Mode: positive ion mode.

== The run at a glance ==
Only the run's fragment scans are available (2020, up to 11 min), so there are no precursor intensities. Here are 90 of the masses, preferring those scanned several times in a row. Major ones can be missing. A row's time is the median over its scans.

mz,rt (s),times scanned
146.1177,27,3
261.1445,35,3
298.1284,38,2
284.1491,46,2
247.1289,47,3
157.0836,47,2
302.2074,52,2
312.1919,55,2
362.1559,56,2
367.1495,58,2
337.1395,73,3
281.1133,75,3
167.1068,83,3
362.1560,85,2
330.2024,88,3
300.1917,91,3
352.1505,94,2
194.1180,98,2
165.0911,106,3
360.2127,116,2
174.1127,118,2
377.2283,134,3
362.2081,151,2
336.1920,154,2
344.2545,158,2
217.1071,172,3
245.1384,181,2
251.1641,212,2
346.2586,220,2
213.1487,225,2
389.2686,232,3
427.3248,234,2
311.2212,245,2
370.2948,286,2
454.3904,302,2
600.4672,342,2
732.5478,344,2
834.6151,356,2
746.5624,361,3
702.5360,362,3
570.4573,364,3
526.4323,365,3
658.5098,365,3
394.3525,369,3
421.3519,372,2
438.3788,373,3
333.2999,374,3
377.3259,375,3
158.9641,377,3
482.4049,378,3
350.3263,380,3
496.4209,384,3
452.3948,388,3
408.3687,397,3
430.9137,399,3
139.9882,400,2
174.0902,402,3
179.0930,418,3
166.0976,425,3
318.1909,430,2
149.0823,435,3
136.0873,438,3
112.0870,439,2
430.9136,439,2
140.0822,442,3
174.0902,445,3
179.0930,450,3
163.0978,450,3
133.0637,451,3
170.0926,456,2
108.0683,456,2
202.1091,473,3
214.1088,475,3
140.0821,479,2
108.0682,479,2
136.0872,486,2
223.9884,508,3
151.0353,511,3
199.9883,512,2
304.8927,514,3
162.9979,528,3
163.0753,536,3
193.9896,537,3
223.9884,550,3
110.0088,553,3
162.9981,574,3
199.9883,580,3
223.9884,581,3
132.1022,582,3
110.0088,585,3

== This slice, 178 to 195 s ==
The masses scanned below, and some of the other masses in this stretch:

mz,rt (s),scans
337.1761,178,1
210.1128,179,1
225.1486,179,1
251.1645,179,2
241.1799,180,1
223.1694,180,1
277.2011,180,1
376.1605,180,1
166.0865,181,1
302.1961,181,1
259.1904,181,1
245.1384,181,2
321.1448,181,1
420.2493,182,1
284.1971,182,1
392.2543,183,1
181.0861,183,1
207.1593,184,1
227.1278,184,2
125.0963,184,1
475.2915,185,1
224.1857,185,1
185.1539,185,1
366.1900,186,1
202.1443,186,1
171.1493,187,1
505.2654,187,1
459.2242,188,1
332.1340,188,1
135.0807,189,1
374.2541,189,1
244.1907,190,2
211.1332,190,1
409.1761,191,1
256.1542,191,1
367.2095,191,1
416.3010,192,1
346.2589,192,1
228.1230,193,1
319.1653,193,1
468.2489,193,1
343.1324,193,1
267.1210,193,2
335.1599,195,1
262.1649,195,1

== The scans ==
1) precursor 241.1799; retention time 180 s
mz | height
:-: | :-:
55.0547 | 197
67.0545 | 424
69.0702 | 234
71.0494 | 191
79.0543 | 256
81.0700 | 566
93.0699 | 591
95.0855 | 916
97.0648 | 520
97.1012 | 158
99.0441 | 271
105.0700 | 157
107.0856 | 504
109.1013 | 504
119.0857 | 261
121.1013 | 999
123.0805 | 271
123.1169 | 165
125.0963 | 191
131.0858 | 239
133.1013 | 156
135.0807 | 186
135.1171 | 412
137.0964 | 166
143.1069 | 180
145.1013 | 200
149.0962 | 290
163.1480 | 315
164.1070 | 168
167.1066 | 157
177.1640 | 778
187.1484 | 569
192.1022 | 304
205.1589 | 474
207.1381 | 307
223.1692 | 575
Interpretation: Ion formula C14H25O3+; adduct and structure open. (p = 0.99).
Peak formulas, by exact mass:
55.0547 = C4H7+
67.0545 = C5H7+
69.0702 = C5H9+
71.0494 = C4H7O+
79.0543 = C6H7+
81.0700 = C6H9+
93.0699 = C7H9+
95.0855 = C7H11+
97.0648 = C6H9O+
97.1012 = C7H13+
99.0441 = C5H7O2+
105.0700 = C8H9+
107.0856 = C8H11+
109.1013 = C8H13+
119.0857 = C9H11+
121.1013 = C9H13+
123.0805 = C8H11O+
123.1169 = C9H15+
125.0963 = C8H13O+
131.0858 = C10H11+
135.1171 = C10H15+
137.0964 = C9H13O+
143.1069 = C8H15O2+ (C6H10O lost)
145.1013 = C11H13+
163.1480 = C12H19+ (C2H6O3 lost)
167.1066 = C10H15O2+ (C4H10O lost)
177.1640 = C13H21+ (CH2O2 + H2O lost)
187.1484 = C14H19+ (3 H2O lost)
205.1589 = C14H21O+ (2 H2O lost)
207.1381 = C13H19O2+
223.1692 = C14H23O2+ (H2O lost)

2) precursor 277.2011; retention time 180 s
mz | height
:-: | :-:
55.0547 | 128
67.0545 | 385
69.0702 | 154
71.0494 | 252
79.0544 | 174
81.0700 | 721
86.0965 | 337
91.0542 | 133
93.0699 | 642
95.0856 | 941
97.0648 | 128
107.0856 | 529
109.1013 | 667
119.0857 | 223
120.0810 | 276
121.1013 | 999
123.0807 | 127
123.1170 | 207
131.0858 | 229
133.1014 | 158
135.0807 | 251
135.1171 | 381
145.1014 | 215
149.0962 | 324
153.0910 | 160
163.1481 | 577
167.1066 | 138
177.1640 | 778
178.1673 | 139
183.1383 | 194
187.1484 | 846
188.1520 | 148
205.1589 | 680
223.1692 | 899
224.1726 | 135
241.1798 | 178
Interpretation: Neutral losses: 2 H2O to 241.1798, 3 H2O to 223.1692. Small ions: 120.0810 C8H10N+, 86.0965 C5H12N+, 71.0494 C4H7O+, 69.0702 C5H9+, 67.0545 C5H7+, 55.0547 C4H7+. Commonly read as 120.0810 (phenylalanine immonium), 86.0965 (leucine or isoleucine immonium), though other structures fit.

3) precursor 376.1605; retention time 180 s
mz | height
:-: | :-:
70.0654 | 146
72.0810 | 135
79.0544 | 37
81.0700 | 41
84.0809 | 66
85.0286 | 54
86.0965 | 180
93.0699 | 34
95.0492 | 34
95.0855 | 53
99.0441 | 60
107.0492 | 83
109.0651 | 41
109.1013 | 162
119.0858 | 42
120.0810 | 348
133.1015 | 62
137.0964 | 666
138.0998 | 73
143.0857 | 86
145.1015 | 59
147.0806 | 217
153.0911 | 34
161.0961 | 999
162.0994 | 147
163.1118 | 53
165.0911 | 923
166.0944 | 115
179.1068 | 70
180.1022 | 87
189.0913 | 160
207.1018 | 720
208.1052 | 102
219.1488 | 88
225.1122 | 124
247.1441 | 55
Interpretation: Ion formula C16H26NO9+; adduct and structure open. (p = 0.93).
Peak formulas, by exact mass:
81.0700 = C6H9+
85.0286 = C4H5O2+
95.0855 = C7H11+
99.0441 = C5H7O2+
107.0492 = C7H7O+
109.0651 = C7H9O+
109.1013 = C8H13+
119.0858 = C9H11+
133.1015 = C10H13+
137.0964 = C9H13O+
143.0857 = C11H11+
145.1015 = C11H13+
147.0806 = C10H11O+
161.0961 = C11H13O+
163.1118 = C11H15O+
165.0911 = C10H13O2+
179.1068 = C11H15O2+
180.1022 = C10H14NO2+
189.0913 = C12H13O2+
207.1018 = C12H15O3+
225.1122 = C12H17O4+

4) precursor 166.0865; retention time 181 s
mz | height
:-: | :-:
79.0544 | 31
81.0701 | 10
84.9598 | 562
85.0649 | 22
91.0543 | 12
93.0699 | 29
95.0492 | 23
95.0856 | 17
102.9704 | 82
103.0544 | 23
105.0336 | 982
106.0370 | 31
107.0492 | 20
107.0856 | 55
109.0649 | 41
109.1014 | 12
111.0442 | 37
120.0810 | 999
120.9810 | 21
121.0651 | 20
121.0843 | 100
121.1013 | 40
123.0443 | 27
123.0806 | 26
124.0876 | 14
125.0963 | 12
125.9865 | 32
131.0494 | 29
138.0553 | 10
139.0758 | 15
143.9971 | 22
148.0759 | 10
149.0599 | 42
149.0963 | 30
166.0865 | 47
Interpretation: Likely Phenylalanine, NC(Cc1ccccc1)C(=O)O (C9H11NO2, [M+H]+). (p = 0.89). Class: Carboxylic acids and derivatives.
Ranked candidates for C9H11NO2 [M+H]+:
Phenylalanine, NC(Cc1ccccc1)C(=O)O: 0.89
other: 0.11
Peak formulas, by exact mass:
105.0336 = C7H5O+ (C2H7NO lost)
107.0856 = C8H11+ (CHNO2 lost)
109.0649 = C7H9O+ (C2H3NO lost)
120.0810 = C8H10N+ phenylalanine immonium
149.0599 = C9H9O2+ (NH3 lost)
166.0865 = C9H12NO2+ precursor

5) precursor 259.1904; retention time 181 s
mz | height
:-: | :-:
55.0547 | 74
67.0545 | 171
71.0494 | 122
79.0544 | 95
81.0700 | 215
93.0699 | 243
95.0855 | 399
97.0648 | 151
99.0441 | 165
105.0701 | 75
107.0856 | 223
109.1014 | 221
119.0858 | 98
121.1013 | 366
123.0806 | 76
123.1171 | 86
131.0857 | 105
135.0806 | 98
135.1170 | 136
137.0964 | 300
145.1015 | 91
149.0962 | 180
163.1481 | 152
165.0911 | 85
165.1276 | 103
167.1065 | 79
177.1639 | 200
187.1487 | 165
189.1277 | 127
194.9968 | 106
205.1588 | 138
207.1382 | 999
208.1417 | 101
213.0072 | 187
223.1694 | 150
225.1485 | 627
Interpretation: Likely formula C14H26O4 ([M+H]+, ion C14H27O4+). (p = 0.98).
Peak formulas, by exact mass:
55.0547 = C4H7+
67.0545 = C5H7+
71.0494 = C4H7O+
79.0544 = C6H7+
81.0700 = C6H9+
93.0699 = C7H9+
95.0855 = C7H11+
97.0648 = C6H9O+
99.0441 = C5H7O2+
105.0701 = C8H9+
107.0856 = C8H11+
109.1014 = C8H13+
119.0858 = C9H11+
121.1013 = C9H13+
123.0806 = C8H11O+
123.1171 = C9H15+
131.0857 = C10H11+
135.0806 = C9H11O+
135.1170 = C10H15+
137.0964 = C9H13O+
145.1015 = C11H13+
163.1481 = C12H19+
165.1276 = C11H17O+
177.1639 = C13H21+
187.1487 = C14H19+
189.1277 = C13H17O+
205.1588 = C14H21O+ (3 H2O lost)
207.1382 = C13H19O2+
223.1694 = C14H23O2+ (2 H2O lost)
225.1485 = C13H21O3+

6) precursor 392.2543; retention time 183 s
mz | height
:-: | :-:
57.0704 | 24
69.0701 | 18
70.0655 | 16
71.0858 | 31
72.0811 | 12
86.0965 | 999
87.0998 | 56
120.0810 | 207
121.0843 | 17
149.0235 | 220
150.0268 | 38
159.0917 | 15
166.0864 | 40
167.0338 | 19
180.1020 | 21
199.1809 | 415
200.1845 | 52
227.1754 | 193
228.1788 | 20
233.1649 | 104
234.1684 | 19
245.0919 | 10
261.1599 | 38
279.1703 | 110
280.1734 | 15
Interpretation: Tentatively Leu-Leu-Phe, CC(C)CC(N)C(=O)NC(CC(C)C)C(=O)NC(Cc1ccccc1)C(=O)O or a related isomer (C21H33N3O4, [M+H]+). (p = 0.52).
Ranked candidates for C21H33N3O4 [M+H]+:
Leu-Leu-Phe, CC(C)CC(N)C(=O)NC(CC(C)C)C(=O)NC(Cc1ccccc1)C(=O)O: 0.23
Leu-Ile-Phe, CCC(C)C(NC(=O)C(N)CC(C)C)C(=O)NC(Cc1ccccc1)C(=O)O: 0.10
Ile-Leu-Phe, CCC(C)C(N)C(=O)NC(CC(C)C)C(=O)NC(Cc1ccccc1)C(=O)O: 0.06
Ile-Ile-Phe, CCC(C)C(N)C(=O)NC(C(=O)NC(Cc1ccccc1)C(=O)O)C(C)CC: 0.06
other: 0.55
Peak formulas, by exact mass:
86.0965 = C5H12N+
120.0810 = C8H10N+
149.0235 = C8H5O3+
199.1809 = C11H23N2O+
227.1754 = C12H23N2O2+
233.1649 = C14H21N2O+
279.1703 = C15H23N2O3+

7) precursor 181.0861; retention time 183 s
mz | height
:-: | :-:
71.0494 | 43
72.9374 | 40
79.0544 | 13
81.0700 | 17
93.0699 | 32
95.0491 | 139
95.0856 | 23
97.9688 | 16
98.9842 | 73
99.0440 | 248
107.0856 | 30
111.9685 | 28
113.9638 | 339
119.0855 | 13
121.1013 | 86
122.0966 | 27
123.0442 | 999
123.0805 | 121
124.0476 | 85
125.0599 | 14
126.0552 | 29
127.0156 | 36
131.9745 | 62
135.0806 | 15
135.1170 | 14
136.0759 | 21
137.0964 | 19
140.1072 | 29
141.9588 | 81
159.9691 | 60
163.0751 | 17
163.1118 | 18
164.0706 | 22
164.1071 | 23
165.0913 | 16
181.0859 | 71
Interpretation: Ion formula C10H13O3+; adduct and structure open. (p = 0.99).
Peak formulas, by exact mass:
71.0494 = C4H7O+
95.0491 = C6H7O+ (C4H6O2 lost)
99.0440 = C5H7O2+ (C5H6O lost)
123.0442 = C7H7O2+ (C3H6O lost)
123.0805 = C8H11O+ (C2H2O2 lost)
181.0859 = C10H13O3+ precursor

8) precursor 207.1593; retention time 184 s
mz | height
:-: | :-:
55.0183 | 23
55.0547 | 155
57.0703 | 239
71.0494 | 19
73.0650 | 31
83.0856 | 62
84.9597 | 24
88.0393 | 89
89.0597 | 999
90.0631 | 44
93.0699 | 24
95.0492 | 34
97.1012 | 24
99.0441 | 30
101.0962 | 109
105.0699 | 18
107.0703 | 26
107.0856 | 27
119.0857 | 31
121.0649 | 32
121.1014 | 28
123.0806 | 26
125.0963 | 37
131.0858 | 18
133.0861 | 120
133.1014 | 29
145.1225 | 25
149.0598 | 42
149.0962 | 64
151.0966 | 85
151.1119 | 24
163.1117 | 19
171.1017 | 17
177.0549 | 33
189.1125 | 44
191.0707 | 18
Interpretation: Ion formula C10H23O4+; adduct and structure open. (p = 1.00).
Peak formulas, by exact mass:
55.0547 = C4H7+
57.0703 = C4H9+
83.0856 = C6H11+
89.0597 = C4H9O2+
101.0962 = C6H13O+
133.0861 = C6H13O3+ (C4H10O lost)
151.0966 = C6H15O4+ (C4H8 lost)

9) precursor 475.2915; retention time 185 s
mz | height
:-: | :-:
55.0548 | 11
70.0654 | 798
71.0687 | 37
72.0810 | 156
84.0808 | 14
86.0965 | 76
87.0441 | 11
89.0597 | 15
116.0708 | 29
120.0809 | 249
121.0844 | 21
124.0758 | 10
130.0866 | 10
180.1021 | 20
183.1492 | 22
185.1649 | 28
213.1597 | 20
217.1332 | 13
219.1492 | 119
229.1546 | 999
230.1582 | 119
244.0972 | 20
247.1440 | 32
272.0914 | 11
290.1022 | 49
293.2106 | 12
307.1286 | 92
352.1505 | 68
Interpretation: Likely formula C25H38N4O5 ([M+H]+, ion C25H39N4O5+). (p = 1.00).
Ranked candidates for C25H38N4O5 [M+H]+:
CCC(C)C(NC(=O)C1CCCN1C(=O)C(Cc1ccccc1)NC(=O)C(N)C(C)C)C(=O)O (in silico): 0.08
CC(C)CC(NC(=O)C1CCCN1C(=O)C(Cc1ccccc1)NC(=O)C(N)C(C)C)C(=O)O (in silico): 0.07
other: 0.85
Peak formulas, by exact mass:
70.0654 = C4H8N+
72.0810 = C4H10N+
86.0965 = C5H12N+
120.0809 = C8H10N+
219.1492 = C13H19N2O+
229.1546 = C11H21N2O3+
290.1022 = C15H16NO5+
307.1286 = C15H19N2O5+

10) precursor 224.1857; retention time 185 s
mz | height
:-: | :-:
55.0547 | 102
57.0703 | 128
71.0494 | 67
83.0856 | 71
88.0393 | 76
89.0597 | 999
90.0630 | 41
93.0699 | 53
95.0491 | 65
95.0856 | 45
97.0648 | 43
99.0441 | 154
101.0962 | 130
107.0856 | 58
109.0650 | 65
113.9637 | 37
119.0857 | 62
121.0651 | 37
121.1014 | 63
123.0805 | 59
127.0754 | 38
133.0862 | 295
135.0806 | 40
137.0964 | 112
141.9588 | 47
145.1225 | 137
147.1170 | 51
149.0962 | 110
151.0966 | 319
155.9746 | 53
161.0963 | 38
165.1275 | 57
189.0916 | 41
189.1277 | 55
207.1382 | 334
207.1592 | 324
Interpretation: Likely Triethylene glycol monobutyl ether, CCCCOCCOCCOCCO (C10H22O4, [M+NH4]+). (p = 0.87).
Ranked candidates for C10H22O4 [M+NH4]+:
Triethylene glycol monobutyl ether, CCCCOCCOCCOCCO: 0.87
other: 0.13
Peak formulas, by exact mass:
55.0547 = C4H7+
57.0703 = C4H9+
71.0494 = C4H7O+
83.0856 = C6H11+
89.0597 = C4H9O2+
93.0699 = C7H9+
95.0491 = C6H7O+
95.0856 = C7H11+
97.0648 = C6H9O+
99.0441 = C5H7O2+
101.0962 = C6H13O+
107.0856 = C8H11+
109.0650 = C7H9O+
119.0857 = C9H11+
121.1014 = C9H13+
123.0805 = C8H11O+
145.1225 = C8H17O2+
151.0966 = C6H15O4+ (C4H11N lost)
207.1592 = C10H23O4+ (NH3 lost)

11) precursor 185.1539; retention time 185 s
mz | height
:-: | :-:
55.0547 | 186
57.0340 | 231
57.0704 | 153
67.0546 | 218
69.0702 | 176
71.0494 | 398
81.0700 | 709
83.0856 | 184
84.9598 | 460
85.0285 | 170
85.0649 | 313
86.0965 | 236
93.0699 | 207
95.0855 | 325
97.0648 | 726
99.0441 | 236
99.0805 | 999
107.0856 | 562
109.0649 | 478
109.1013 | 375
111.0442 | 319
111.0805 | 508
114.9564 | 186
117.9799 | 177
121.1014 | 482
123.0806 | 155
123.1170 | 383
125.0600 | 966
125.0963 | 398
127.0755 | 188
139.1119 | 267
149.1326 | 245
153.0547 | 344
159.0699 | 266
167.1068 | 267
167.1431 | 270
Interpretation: Neutral losses: H2O to 167.1431, 2 H2O to 149.1326, C2H6O to 139.1119. Small ions: 167.1431 C11H19O+, 139.1119 C9H15O+, 127.0755 C7H11O2+, 125.0963 C8H13O+, 123.1170 C9H15+, 111.0805 C7H11O+, 109.1013 C8H13+, 99.0805 C6H11O+, 99.0441 C5H7O2+, 97.0648 C6H9O+, 95.0855 C7H11+, 85.0649 C5H9O+, 85.0285 C4H5O2+, 83.0856 C6H11+, 81.0700 C6H9+, 71.0494 C4H7O+, 69.0702 C5H9+, 67.0546 C5H7+, 57.0704 C4H9+, 57.0340 C3H5O+, 55.0547 C4H7+.

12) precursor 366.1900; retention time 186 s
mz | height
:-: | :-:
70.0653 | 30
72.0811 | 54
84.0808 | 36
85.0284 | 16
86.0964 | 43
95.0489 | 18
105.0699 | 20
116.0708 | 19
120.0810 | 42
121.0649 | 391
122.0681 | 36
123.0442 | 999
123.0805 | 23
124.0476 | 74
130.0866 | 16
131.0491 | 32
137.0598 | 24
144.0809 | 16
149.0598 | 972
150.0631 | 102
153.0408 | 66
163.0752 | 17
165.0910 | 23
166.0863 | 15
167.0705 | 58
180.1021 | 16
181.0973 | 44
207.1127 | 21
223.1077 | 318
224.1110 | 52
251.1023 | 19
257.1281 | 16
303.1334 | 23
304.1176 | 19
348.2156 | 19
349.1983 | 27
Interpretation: Small ions: 123.0442 C7H7O2+, 121.0649 C8H9O+, 72.0811 C4H10N+.

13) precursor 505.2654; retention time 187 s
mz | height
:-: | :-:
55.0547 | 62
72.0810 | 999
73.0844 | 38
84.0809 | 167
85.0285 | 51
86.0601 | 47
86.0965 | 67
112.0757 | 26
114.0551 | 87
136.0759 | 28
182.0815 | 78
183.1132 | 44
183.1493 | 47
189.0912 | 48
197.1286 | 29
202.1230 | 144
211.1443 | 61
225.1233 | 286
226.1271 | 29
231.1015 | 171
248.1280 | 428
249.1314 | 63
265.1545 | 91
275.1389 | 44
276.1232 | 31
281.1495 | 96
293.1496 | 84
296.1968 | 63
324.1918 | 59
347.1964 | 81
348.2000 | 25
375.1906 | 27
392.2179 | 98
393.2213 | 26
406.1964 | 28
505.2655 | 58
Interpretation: Likely formula C25H36N4O7 ([M+H]+, ion C25H37N4O7+). (p = 0.93).
Ranked candidates for C25H36N4O7 [M+H]+:
CC(=O)NC(C)C(=O)NC1C(=O)NC(C(C)C)C(=O)NC(C(=O)O)Cc2ccc(cc2)OC1C(C)C (in silico): 0.15
other: 0.85
Peak formulas, by exact mass:
55.0547 = C4H7+
72.0810 = C4H10N+
84.0809 = C5H10N+
85.0285 = C4H5O2+
86.0601 = C4H8NO+
86.0965 = C5H12N+
114.0551 = C5H8NO2+
182.0815 = C9H12NO3+
183.1132 = C9H15N2O2+
183.1493 = C10H19N2O+
189.0912 = C12H13O2+
202.1230 = C13H16NO+
211.1443 = C11H19N2O2+
225.1233 = C11H17N2O3+
231.1015 = C14H15O3+
248.1280 = C14H18NO3+
265.1545 = C14H21N2O3+
275.1389 = C15H19N2O3+
281.1495 = C14H21N2O4+
293.1496 = C15H21N2O4+
296.1968 = C15H26N3O3+
324.1918 = C16H26N3O4+
347.1964 = C19H27N2O4+
392.2179 = C20H30N3O5+
505.2655 = C25H37N4O7+ precursor

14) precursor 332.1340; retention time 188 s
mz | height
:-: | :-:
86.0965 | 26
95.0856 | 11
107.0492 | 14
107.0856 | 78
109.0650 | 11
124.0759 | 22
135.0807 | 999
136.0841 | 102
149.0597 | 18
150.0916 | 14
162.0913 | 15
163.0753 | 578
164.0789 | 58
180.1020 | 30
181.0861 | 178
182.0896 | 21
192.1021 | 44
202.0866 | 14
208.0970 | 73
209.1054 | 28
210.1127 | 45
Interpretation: Ion formula C14H22NO8+; adduct and structure open. (p = 0.94).
Peak formulas, by exact mass:
107.0856 = C8H11+
135.0807 = C9H11O+
163.0753 = C10H11O2+
181.0861 = C10H13O3+
192.1021 = C11H14NO2+
208.0970 = C11H14NO3+
210.1127 = C11H16NO3+

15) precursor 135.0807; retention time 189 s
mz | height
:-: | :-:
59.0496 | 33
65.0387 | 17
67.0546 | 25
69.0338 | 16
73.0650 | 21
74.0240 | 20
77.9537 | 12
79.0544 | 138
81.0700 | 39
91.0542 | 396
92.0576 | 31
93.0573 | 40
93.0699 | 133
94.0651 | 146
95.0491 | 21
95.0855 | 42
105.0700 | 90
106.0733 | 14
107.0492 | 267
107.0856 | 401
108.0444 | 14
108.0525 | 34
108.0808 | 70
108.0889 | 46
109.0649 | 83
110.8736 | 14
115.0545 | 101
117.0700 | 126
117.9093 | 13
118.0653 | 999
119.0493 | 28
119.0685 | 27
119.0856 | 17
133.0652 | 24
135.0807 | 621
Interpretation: Ion formula C9H11O+; adduct and structure open. May be an in-source fragment. (p = 1.00).
Peak formulas, by exact mass:
79.0544 = C6H7+ (C3H4O lost)
91.0542 = C7H7+ (C2H4O lost)
93.0699 = C7H9+ (C2H2O lost)
105.0700 = C8H9+ (CH2O lost)
107.0492 = C7H7O+ (C2H4 lost)
107.0856 = C8H11+ (CO lost)
109.0649 = C7H9O+ (C2H2 lost)
117.0700 = C9H9+ (H2O lost)
135.0807 = C9H11O+ precursor

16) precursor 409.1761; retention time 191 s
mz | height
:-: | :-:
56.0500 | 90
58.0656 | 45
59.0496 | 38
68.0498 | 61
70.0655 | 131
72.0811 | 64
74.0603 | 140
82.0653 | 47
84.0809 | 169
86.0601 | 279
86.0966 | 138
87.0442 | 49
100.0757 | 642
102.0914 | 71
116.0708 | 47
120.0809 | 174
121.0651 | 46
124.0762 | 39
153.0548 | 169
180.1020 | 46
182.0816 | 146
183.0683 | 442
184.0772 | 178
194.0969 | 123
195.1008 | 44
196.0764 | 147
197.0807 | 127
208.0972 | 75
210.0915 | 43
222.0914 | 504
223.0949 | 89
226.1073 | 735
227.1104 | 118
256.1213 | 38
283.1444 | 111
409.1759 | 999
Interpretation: Likely formula C23H24N2O5 ([M+H]+, ion C23H25N2O5+). (p = 0.98). Class: Indoles and derivatives.
Ranked candidates for C23H24N2O5 [M+H]+:
Oc1ccc(OCCNCC(O)COc2cccc3[nH]c4ccccc4c23)c(O)c1 (in silico): 0.09
Oc1ccc(O)c(OCCNCC(O)COc2cccc3[nH]c4ccccc4c23)c1 (in silico): 0.04
other: 0.87
Peak formulas, by exact mass:
56.0500 = C3H6N+
58.0656 = C3H8N+
59.0496 = C3H7O+
68.0498 = C4H6N+
70.0655 = C4H8N+
72.0811 = C4H10N+
74.0603 = C3H8NO+
82.0653 = C5H8N+
84.0809 = C5H10N+
86.0601 = C4H8NO+
86.0966 = C5H12N+
87.0442 = C4H7O2+
100.0757 = C5H10NO+
102.0914 = C5H12NO+
116.0708 = C5H10NO2+
120.0809 = C8H10N+
121.0651 = C8H9O+
124.0762 = C7H10NO+
153.0548 = C8H9O3+
180.1020 = C10H14NO2+
182.0816 = C9H12NO3+
183.0683 = C12H9NO+•
194.0969 = C14H12N+
196.0764 = C13H10NO+
197.0807 = C10H13O4+
208.0972 = C11H14NO3+
210.0915 = C14H12NO+
222.0914 = C15H12NO+
226.1073 = C11H16NO4+
283.1444 = C17H19N2O2+
409.1759 = C23H25N2O5+ precursor

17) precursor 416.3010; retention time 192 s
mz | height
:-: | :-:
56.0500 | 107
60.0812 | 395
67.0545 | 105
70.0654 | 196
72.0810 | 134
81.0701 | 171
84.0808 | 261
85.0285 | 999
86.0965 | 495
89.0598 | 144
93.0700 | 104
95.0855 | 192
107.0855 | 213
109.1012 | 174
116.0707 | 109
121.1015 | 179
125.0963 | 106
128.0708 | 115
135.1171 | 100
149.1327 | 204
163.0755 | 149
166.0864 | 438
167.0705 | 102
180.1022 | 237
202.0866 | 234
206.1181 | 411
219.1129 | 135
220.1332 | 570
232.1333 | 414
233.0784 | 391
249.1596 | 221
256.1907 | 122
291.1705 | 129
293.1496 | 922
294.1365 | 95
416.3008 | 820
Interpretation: Level 3: CAR 15:1;O2 | C22H41NO6 | [M+H]+.
Peak formulas, by exact mass:
56.0500 = C3H6N+
60.0812 = C3H10N+
67.0545 = C5H7+
70.0654 = C4H8N+
72.0810 = C4H10N+
81.0701 = C6H9+
84.0808 = C5H10N+
85.0285 = C4H5O2+
86.0965 = C5H12N+
93.0700 = C7H9+
95.0855 = C7H11+
107.0855 = C8H11+
109.1012 = C8H13+
116.0707 = C5H10NO2+
121.1015 = C9H13+
125.0963 = C8H13O+
128.0708 = C6H10NO2+
135.1171 = C10H15+
149.1327 = C11H17+
163.0755 = C10H11O2+
166.0864 = C9H12NO2+
167.0705 = C9H11O3+
180.1022 = C10H14NO2+
202.0866 = C12H12NO2+
206.1181 = C12H16NO2+
220.1332 = C13H18NO2+
256.1907 = C14H26NO3+
416.3008 = C22H42NO6+ precursor

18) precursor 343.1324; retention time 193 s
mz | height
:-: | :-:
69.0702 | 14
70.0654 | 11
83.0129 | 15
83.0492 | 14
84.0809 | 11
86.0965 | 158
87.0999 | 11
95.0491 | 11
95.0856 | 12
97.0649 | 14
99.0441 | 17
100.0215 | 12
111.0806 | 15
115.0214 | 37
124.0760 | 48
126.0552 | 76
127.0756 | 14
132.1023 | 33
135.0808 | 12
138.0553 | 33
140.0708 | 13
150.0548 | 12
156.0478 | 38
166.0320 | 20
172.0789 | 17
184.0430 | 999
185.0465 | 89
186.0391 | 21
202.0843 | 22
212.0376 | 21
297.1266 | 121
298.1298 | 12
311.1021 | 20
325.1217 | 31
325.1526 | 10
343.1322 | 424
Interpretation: Best ion formula, uncertain: C15H23N2O5S+. (p = 0.66).
Peak formulas, by exact mass:
86.0965 = C5H12N+
124.0760 = C7H10NO+
126.0552 = C6H8NO2+
184.0430 = C8H10NO2S+
297.1266 = C14H21N2O3S+ (CH2O2 lost)
343.1322 = C15H23N2O5S+ precursor

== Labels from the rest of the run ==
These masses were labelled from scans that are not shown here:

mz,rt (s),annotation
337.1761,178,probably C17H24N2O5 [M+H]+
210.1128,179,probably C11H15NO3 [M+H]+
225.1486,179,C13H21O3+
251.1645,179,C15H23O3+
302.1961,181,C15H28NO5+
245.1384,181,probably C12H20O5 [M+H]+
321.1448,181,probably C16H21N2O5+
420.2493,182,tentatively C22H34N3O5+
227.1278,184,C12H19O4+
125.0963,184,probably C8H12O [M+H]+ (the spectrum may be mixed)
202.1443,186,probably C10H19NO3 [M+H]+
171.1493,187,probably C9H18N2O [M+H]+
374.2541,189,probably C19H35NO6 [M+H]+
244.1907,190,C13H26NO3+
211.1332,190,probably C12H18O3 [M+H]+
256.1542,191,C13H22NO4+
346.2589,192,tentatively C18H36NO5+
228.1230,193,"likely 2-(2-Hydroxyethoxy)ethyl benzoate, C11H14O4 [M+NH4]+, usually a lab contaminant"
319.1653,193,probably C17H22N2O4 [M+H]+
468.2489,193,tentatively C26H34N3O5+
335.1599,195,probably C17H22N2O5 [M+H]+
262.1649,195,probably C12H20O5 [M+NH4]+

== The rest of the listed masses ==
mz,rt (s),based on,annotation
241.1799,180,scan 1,C14H25O3+
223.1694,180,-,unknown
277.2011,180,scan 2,unknown
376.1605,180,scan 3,C16H26NO9+
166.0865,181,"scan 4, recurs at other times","likely Phenylalanine, C9H11NO2 [M+H]+ (perhaps background, or a peak's tail)"
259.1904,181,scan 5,probably C14H26O4 [M+H]+
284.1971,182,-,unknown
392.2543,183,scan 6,"tentatively Leu-Leu-Phe or an isomer, C21H33N3O4 [M+H]+"
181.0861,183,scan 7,C10H13O3+
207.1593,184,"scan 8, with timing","probably [M+H]+ of the molecule that gives 224.1857 (likely Triethylene glycol monobutyl ether), usually a lab contaminant"
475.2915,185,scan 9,probably C25H38N4O5 [M+H]+
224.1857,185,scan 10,"likely Triethylene glycol monobutyl ether, C10H22O4 [M+NH4]+, usually a lab contaminant"
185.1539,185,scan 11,unknown
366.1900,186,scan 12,unknown
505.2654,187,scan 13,probably C25H36N4O7 [M+H]+
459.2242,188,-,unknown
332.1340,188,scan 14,C14H22NO8+
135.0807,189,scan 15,C9H11O+
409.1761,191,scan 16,probably C23H24N2O5 [M+H]+
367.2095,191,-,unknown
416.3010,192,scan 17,"CAR 15:1;O2, C22H41NO6 [M+H]+"
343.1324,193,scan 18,tentatively C15H23N2O5S+
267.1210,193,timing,probably [M+Na]+ of the molecule that gives 262.1649 (C12H20O5)

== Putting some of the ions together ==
- At 185 s, 2 masses probably come from one molecule, likely Triethylene glycol monobutyl ether (C10H22O4), usually a lab contaminant: 224.1857 [M+NH4]+ and 207.1593 [M+H]+.
- At 195 s, 2 masses probably come from one molecule, C12H20O5: 262.1649 [M+NH4]+ and 267.1210 [M+Na]+.